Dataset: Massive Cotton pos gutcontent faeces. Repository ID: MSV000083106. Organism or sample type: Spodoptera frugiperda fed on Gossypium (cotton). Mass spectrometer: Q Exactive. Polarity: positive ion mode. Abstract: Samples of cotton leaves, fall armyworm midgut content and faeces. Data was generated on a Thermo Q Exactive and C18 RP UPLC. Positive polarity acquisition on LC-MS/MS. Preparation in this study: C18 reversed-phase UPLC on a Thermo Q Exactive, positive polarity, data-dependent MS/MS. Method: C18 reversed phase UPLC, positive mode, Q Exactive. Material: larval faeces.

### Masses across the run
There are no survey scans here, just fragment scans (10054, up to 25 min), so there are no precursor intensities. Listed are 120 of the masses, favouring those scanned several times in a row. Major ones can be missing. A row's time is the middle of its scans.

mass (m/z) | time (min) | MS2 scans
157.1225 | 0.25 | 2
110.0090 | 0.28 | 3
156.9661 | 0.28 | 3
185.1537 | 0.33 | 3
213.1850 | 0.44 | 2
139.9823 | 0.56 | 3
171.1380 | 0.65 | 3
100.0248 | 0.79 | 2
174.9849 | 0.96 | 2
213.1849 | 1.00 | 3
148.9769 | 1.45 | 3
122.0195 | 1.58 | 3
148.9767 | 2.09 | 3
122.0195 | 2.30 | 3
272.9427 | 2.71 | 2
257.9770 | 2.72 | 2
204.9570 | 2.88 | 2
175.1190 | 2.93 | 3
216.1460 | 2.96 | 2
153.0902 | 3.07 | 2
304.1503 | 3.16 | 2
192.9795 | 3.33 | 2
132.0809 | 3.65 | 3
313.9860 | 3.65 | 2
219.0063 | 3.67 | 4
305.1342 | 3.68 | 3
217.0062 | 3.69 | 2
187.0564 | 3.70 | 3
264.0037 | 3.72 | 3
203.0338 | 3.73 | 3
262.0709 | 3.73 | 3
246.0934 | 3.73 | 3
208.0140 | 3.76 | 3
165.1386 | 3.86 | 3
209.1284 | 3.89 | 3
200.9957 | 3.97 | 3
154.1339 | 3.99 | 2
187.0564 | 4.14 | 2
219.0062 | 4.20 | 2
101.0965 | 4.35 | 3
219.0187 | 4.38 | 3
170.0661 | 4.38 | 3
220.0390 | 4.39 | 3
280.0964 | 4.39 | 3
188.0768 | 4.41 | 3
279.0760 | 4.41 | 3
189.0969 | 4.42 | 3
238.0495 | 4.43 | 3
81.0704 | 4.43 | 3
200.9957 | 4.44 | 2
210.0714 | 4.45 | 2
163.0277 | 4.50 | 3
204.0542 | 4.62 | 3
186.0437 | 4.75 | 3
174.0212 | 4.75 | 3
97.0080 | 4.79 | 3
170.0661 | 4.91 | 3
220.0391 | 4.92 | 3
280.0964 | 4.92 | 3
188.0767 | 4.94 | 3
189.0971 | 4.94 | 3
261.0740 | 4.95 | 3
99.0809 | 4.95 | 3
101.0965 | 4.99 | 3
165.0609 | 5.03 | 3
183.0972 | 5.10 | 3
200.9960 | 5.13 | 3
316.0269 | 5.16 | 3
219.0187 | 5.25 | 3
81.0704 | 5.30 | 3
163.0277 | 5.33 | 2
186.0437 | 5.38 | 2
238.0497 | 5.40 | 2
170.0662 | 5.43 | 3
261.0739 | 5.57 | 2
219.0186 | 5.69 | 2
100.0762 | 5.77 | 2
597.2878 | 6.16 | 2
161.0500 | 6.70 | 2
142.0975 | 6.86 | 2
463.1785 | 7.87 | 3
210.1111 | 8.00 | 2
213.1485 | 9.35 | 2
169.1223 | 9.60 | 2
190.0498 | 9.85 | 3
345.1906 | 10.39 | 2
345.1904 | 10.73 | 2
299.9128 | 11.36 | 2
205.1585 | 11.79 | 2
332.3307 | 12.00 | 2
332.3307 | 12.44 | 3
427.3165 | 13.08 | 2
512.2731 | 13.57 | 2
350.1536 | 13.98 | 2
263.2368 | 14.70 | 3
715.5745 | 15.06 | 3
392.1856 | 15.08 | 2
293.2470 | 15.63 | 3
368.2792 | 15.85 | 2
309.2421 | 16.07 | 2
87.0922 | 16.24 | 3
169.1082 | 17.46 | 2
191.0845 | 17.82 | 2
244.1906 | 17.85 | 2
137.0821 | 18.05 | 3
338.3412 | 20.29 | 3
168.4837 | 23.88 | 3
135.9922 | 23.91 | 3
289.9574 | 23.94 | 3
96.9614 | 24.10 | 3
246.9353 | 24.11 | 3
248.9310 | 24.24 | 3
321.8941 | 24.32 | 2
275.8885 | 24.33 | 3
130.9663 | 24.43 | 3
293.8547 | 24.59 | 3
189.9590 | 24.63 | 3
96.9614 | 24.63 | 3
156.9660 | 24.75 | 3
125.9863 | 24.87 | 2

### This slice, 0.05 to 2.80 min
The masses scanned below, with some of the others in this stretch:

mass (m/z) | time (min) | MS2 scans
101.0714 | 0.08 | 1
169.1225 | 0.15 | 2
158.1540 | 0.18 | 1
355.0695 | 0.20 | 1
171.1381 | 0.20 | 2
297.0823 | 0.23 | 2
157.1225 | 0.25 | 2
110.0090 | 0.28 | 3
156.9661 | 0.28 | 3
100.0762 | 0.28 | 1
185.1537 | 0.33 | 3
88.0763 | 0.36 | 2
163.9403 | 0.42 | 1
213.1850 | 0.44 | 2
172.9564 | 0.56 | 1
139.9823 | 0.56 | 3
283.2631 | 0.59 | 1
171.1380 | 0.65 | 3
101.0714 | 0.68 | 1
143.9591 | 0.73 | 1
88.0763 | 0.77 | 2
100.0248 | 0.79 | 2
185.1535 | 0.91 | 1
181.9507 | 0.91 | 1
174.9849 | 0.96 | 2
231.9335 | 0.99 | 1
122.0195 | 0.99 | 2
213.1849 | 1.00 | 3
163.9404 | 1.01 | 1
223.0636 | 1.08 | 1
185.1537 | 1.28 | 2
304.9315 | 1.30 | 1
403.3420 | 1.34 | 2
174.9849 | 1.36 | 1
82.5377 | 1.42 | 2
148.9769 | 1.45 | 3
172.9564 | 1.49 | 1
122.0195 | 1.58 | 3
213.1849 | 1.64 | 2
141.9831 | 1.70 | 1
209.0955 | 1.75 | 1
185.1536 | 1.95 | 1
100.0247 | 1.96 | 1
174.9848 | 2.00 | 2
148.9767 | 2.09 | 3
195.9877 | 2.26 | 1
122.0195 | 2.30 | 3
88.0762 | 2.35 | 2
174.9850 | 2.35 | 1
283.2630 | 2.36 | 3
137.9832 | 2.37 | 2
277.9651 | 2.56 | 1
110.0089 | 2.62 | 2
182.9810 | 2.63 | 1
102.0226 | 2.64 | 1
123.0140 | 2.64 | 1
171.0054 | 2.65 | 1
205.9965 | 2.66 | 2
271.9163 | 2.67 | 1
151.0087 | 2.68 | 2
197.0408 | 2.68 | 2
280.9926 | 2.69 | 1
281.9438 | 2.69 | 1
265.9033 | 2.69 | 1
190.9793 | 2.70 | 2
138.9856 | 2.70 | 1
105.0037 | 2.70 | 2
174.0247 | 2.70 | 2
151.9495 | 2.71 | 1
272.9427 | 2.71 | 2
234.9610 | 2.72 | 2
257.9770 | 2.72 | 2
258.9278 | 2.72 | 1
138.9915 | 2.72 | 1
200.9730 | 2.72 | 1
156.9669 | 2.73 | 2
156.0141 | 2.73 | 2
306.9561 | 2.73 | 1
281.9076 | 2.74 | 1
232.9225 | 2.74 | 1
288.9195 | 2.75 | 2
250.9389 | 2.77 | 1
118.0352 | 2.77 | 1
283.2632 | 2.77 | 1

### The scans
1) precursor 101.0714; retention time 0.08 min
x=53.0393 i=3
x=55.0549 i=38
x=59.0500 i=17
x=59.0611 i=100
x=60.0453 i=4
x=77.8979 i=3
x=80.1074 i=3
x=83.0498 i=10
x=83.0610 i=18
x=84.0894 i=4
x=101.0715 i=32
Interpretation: C4H9N2O+; most likely C4H8N2O as [M+H]+. No structure assigned.
Assigned peaks:
- m/z 101.0715 precursor
- m/z 83.0610 C4H7N2+
- m/z 60.0453 C2H6NO+
- m/z 59.0611 C2H7N2+
- m/z 59.0500 C3H7O+
Ranked candidates for C4H8N2O [M+H]+:
- N'-ethenylacetohydrazide, C=CNNC(C)=O 0.11
- something else 0.89

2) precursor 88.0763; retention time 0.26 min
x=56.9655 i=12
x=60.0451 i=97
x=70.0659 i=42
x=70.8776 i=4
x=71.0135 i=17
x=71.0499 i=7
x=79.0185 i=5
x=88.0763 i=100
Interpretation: C4H10NO+; most likely C4H9NO as [M+H]+. No structure assigned.
Assigned peaks:
- m/z 88.0763 precursor
- m/z 71.0499 C4H7O+
- m/z 70.0659 C4H8N+
- m/z 60.0451 C2H6NO+
Ranked candidates for C4H9NO [M+H]+:
- N-ethylacetamide, CCNC(C)=O 0.43
- 3-methylazetidin-2-ol, CC1CNC1O 0.06
- 1-methylazetidin-2-ol, CN1CCC1O 0.06
- 2-methylazetidin-2-ol, CC1(O)CCN1 0.04
- something else 0.41

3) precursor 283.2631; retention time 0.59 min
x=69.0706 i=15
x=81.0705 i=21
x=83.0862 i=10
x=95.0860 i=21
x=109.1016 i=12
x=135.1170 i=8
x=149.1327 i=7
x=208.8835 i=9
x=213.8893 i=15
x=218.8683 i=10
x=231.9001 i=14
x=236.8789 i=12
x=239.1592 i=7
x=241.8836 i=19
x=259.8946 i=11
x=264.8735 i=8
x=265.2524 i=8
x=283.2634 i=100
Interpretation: The ion is C18H35O2+.
Assigned peaks:
- m/z 283.2634 precursor
- m/z 149.1327 C11H17+
- m/z 135.1170 C10H15+
- m/z 109.1016 C8H13+
- m/z 95.0860 C7H11+
- m/z 83.0862 C6H11+
- m/z 81.0705 C6H9+
- m/z 69.0706 C5H9+

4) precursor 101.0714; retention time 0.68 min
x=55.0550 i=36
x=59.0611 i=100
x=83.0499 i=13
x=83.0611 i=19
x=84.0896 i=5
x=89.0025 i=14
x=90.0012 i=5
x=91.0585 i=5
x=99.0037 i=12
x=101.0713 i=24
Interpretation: C4H9N2O+; most likely C4H8N2O as [M+H]+. No structure assigned.
Assigned peaks:
- m/z 101.0713 precursor
- m/z 83.0611 C4H7N2+
- m/z 59.0611 C2H7N2+
Ranked candidates for C4H8N2O [M+H]+:
- N'-ethenylacetohydrazide, C=CNNC(C)=O 0.11
- something else 0.89

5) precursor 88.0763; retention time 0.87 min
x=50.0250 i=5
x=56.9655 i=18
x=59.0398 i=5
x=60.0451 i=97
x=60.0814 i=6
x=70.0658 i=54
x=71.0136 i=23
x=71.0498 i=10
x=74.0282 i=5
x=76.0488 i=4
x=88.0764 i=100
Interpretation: C4H10NO+; most likely C4H9NO as [M+H]+. No structure assigned.
Assigned peaks:
- m/z 88.0764 precursor
- m/z 71.0498 C4H7O+
- m/z 70.0658 C4H8N+
- m/z 60.0814 C3H10N+
- m/z 60.0451 C2H6NO+
Ranked candidates for C4H9NO [M+H]+:
- N-ethylacetamide, CCNC(C)=O 0.43
- 3-methylazetidin-2-ol, CC1CNC1O 0.06
- 1-methylazetidin-2-ol, CN1CCC1O 0.06
- 2-methylazetidin-2-ol, CC1(O)CCN1 0.04
- something else 0.41

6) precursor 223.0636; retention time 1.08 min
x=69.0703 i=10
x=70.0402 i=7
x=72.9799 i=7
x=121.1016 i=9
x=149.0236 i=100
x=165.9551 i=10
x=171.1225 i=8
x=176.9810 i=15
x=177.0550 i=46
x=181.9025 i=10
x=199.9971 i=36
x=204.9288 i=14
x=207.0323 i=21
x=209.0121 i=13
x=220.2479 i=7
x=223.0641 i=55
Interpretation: Low-mass fragments fit 70.0402 C2H4N3+, 69.0703 C5H9+.

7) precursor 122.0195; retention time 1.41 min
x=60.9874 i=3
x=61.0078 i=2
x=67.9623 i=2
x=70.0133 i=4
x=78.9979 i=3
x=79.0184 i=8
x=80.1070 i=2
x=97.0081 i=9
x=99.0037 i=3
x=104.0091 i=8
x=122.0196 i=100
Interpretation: Neutral losses: H2O to 104.0091.

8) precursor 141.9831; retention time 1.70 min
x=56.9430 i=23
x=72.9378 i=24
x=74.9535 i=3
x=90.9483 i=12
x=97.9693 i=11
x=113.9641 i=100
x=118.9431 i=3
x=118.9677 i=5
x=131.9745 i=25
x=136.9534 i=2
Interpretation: Likely inorganic or metal-containing ion.

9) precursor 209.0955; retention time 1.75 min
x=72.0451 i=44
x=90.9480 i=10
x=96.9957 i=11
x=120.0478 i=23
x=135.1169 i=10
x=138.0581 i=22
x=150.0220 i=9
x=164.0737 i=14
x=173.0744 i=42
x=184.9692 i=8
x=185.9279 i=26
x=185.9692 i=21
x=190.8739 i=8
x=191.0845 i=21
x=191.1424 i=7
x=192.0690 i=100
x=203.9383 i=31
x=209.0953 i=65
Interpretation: Neutral losses: NH3 to 192.0690, H2O to 191.0845, 2 H2O to 173.0744, CH3NO to 164.0737. Tentative formulas, best first: C7H17N2O3S+, score 0.80. The first would be C7H16N2O3S as [M+H]+. If C7H17N2O3S+: assigned product ions: 192.0690 C7H14NO3S+, 191.0845 C7H15N2O2S+, 173.0744 C7H13N2OS+, 164.0737 C6H14NO2S+, 150.0220 C4H8NO3S+, 138.0581 C4H12NO2S+, 120.0478 C4H10NOS+, 96.9957 CH5O3S+, 72.0451 C3H6NO+.

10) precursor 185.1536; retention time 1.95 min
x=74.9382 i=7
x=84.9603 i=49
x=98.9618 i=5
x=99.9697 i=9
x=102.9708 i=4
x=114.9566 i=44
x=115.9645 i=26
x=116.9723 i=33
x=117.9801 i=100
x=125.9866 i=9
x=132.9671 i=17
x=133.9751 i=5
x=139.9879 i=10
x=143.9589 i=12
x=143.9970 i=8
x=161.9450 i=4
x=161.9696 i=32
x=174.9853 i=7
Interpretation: Likely inorganic or metal-containing ion.

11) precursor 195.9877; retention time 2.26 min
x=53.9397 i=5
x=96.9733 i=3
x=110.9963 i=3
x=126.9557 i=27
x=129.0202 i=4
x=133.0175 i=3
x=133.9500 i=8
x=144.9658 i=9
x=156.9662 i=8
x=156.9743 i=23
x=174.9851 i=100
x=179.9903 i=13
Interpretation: Likely inorganic or metal-containing ion.

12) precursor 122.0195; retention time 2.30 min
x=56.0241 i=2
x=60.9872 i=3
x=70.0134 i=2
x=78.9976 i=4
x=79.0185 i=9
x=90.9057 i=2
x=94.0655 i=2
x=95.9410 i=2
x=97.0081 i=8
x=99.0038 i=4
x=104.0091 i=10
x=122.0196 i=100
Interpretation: Neutral losses: H2O to 104.0091.

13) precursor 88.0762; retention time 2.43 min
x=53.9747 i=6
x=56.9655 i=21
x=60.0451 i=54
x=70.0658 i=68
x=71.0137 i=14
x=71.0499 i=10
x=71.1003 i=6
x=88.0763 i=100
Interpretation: C4H10NO+; most likely C4H9NO as [M+H]+. No structure assigned.
Assigned peaks:
- m/z 88.0763 precursor
- m/z 71.0499 C4H7O+
- m/z 70.0658 C4H8N+
- m/z 60.0451 C2H6NO+
Ranked candidates for C4H9NO [M+H]+:
- N-ethylacetamide, CCNC(C)=O 0.43
- 3-methylazetidin-2-ol, CC1CNC1O 0.06
- 1-methylazetidin-2-ol, CN1CCC1O 0.06
- 2-methylazetidin-2-ol, CC1(O)CCN1 0.04
- something else 0.41

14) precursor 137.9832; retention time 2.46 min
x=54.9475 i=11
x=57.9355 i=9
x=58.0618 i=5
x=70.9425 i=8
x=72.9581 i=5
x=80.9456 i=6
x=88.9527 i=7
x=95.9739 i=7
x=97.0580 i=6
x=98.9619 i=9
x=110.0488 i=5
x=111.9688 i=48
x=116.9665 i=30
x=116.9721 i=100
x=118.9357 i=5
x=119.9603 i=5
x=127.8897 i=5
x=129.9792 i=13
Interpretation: Likely inorganic or metal-containing ion.

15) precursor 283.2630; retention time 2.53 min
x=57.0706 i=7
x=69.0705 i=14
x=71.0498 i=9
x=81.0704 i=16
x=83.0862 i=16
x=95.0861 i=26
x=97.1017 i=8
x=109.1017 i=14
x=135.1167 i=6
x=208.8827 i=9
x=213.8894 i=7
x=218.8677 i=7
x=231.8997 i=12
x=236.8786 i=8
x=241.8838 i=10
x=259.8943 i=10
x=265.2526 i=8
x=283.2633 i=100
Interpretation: The ion is C18H35O2+.
Assigned peaks:
- m/z 283.2633 precursor
- m/z 265.2526 C18H33O+
- m/z 135.1167 C10H15+
- m/z 109.1017 C8H13+
- m/z 97.1017 C7H13+
- m/z 95.0861 C7H11+
- m/z 83.0862 C6H11+
- m/z 81.0704 C6H9+
- m/z 71.0498 C4H7O+
- m/z 69.0705 C5H9+
- m/z 57.0706 C4H9+

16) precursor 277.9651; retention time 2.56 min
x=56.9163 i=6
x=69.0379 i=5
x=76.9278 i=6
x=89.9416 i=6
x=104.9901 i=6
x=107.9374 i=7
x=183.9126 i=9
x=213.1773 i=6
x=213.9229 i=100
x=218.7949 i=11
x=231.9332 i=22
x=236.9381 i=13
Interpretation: Likely inorganic or metal-containing ion.

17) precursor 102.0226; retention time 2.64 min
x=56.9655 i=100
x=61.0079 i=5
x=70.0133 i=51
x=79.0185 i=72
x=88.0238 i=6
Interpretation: Neutral losses: C2H7N to 56.9655.

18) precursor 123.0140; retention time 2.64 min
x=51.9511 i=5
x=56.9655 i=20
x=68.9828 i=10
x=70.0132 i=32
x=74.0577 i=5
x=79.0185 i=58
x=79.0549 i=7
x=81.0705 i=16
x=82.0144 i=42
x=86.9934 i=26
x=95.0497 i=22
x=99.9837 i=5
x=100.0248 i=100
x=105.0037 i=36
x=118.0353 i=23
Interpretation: Likely magnesium adduct ion: MgC2H6NO2Na+.

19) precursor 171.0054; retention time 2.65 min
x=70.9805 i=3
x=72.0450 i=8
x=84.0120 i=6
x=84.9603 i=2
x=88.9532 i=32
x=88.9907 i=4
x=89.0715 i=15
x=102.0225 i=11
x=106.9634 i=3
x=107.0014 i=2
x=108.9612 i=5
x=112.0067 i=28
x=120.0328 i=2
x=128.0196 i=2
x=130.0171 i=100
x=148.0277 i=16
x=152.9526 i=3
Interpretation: Likely calcium adduct ion: CaC2H8N2O3Na+.

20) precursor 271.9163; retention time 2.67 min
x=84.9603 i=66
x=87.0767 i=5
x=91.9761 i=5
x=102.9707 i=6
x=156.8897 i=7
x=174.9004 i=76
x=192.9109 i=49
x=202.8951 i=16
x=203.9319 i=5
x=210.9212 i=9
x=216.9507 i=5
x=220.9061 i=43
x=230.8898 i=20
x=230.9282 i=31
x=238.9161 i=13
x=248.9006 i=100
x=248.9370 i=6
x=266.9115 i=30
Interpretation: Likely inorganic or metal-containing ion.

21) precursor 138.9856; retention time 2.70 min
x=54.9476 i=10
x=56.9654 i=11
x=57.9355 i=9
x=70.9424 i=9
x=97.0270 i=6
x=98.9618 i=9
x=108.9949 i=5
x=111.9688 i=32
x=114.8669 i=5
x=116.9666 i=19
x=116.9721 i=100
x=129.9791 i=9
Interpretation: Likely inorganic or metal-containing ion.

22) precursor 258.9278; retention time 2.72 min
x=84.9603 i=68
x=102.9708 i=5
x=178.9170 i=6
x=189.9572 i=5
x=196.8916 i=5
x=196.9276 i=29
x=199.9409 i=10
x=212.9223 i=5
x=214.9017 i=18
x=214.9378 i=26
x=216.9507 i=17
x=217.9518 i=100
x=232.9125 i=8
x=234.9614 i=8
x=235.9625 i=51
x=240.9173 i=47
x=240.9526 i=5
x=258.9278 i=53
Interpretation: Likely inorganic or metal-containing ion.

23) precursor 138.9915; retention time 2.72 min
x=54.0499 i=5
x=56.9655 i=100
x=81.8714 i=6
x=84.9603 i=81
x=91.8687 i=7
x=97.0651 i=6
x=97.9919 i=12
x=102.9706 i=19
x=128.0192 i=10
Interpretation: Likely inorganic or metal-containing ion.

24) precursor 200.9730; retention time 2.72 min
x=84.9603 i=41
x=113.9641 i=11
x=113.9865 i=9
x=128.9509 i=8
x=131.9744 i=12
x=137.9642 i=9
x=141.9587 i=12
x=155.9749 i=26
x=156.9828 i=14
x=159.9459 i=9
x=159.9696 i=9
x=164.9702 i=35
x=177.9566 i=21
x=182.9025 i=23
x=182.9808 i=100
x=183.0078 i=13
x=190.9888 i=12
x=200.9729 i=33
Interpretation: Likely inorganic or metal-containing ion.

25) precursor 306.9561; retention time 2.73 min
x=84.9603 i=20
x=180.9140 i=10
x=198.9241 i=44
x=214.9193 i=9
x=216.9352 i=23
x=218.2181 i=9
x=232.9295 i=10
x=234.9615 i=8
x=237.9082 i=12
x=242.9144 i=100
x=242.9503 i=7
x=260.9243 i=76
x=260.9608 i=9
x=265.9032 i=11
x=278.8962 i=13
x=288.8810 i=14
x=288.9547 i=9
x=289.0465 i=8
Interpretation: Likely inorganic or metal-containing ion.

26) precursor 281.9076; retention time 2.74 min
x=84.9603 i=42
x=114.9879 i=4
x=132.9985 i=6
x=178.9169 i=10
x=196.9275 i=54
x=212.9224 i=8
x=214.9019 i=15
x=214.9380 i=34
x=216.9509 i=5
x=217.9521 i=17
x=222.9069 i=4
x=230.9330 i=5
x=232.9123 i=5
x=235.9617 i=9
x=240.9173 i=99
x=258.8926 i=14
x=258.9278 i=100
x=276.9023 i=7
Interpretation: Likely inorganic or metal-containing ion.

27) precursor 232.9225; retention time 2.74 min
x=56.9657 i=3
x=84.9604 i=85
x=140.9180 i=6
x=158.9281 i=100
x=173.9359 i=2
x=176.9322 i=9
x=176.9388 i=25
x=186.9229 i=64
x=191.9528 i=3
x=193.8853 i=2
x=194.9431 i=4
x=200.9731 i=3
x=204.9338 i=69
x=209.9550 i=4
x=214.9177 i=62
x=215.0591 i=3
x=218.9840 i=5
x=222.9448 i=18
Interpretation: Likely inorganic or metal-containing ion.

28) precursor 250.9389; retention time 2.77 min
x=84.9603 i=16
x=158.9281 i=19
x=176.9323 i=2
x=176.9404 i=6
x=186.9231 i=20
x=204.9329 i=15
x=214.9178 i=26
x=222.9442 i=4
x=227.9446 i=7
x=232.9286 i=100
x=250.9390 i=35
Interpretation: Likely inorganic or metal-containing ion.

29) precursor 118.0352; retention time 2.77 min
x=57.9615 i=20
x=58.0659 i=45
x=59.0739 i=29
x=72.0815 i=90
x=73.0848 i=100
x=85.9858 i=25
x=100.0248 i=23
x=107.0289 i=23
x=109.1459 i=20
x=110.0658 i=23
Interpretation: Neutral losses: H2O to 100.0248.

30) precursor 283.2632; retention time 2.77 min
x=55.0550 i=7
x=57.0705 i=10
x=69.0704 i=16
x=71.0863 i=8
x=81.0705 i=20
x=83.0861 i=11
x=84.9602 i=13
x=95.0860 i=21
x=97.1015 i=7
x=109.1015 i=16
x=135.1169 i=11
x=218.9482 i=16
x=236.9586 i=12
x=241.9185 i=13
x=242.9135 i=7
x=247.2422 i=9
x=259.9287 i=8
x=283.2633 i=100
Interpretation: The ion is C18H35O2+.
Assigned peaks:
- m/z 283.2633 precursor
- m/z 247.2422 C18H31+
- m/z 135.1169 C10H15+
- m/z 109.1015 C8H13+
- m/z 97.1015 C7H13+
- m/z 95.0860 C7H11+
- m/z 83.0861 C6H11+
- m/z 81.0705 C6H9+
- m/z 71.0863 C5H11+
- m/z 69.0704 C5H9+
- m/z 57.0705 C4H9+
- m/z 55.0550 C4H7+

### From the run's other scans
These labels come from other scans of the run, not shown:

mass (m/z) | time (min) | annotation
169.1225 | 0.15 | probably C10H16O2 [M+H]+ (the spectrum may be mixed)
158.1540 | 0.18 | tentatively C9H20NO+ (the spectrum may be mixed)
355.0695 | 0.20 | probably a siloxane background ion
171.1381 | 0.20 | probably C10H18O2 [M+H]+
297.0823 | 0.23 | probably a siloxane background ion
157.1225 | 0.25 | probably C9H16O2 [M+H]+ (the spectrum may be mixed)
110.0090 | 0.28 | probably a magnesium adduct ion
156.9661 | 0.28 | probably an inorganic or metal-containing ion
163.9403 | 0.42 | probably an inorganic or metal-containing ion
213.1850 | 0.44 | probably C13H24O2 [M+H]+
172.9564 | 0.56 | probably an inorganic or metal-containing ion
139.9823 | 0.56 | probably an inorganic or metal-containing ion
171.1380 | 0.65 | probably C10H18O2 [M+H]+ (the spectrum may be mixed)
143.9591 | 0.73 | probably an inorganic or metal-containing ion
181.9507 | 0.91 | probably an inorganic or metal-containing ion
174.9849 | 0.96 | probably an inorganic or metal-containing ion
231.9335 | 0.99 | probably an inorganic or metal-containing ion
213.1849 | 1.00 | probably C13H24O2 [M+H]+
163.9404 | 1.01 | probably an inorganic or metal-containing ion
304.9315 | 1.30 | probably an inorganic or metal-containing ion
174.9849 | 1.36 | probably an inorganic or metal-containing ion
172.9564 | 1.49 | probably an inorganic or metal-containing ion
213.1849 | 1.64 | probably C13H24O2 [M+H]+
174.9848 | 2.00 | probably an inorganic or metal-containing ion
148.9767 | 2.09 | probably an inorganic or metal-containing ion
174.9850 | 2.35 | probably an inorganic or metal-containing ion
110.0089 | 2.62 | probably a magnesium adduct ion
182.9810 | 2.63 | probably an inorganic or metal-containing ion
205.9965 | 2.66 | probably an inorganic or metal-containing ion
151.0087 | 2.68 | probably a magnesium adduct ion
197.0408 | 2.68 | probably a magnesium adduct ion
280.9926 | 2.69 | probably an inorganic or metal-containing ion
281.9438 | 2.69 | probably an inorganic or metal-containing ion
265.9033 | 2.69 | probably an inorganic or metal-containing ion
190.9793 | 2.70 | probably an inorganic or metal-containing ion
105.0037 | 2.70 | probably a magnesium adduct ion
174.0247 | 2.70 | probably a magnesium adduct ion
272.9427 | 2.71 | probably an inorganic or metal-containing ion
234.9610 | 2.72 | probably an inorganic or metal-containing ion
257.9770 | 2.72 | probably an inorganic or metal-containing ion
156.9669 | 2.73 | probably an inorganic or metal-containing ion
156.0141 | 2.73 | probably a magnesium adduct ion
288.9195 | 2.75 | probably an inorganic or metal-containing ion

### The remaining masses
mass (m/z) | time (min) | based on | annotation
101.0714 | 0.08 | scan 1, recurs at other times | probably C4H8N2O [M+H]+ (perhaps background, or a peak's tail)
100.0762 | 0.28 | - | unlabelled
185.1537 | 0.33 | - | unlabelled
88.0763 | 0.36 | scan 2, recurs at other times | probably C4H9NO [M+H]+ (perhaps background, or a peak's tail)
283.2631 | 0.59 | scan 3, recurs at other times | C18H35O2+ (perhaps background, or a peak's tail)
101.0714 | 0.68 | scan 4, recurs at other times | probably C4H8N2O [M+H]+ (perhaps background, or a peak's tail)
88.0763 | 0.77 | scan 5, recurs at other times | probably C4H9NO [M+H]+ (perhaps background, or a peak's tail)
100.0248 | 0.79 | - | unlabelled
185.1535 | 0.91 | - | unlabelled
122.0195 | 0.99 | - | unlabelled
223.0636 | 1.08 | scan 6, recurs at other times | unlabelled (perhaps background, or a peak's tail)
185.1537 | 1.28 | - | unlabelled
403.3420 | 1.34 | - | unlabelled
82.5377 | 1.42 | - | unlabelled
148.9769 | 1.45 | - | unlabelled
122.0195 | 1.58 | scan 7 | unlabelled
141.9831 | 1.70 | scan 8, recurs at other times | probably an inorganic or metal-containing ion (perhaps background, or a peak's tail)
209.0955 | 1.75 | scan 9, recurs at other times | unlabelled (perhaps background, or a peak's tail)
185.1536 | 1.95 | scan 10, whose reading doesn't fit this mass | unlabelled
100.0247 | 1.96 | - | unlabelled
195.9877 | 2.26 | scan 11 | probably an inorganic or metal-containing ion
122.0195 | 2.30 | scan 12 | unlabelled
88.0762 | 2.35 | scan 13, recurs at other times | probably C4H9NO [M+H]+ (perhaps background, or a peak's tail)
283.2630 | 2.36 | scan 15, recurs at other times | C18H35O2+ (perhaps background, or a peak's tail)
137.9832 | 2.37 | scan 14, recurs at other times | probably an inorganic or metal-containing ion (perhaps background, or a peak's tail)
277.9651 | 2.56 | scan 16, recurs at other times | probably an inorganic or metal-containing ion (perhaps background, or a peak's tail)
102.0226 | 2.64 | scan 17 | unlabelled
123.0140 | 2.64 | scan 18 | probably a magnesium adduct ion
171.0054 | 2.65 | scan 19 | probably a calcium adduct ion
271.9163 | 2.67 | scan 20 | probably an inorganic or metal-containing ion
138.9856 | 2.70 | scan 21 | probably an inorganic or metal-containing ion
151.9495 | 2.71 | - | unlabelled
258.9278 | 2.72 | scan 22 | probably an inorganic or metal-containing ion
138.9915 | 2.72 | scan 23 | probably an inorganic or metal-containing ion
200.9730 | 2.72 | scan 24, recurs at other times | probably an inorganic or metal-containing ion (perhaps background, or a peak's tail)
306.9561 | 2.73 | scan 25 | probably an inorganic or metal-containing ion
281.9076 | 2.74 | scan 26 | probably an inorganic or metal-containing ion
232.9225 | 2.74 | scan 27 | probably an inorganic or metal-containing ion
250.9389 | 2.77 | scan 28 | probably an inorganic or metal-containing ion
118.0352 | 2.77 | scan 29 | unlabelled
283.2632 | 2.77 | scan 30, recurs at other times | C18H35O2+ (perhaps background, or a peak's tail)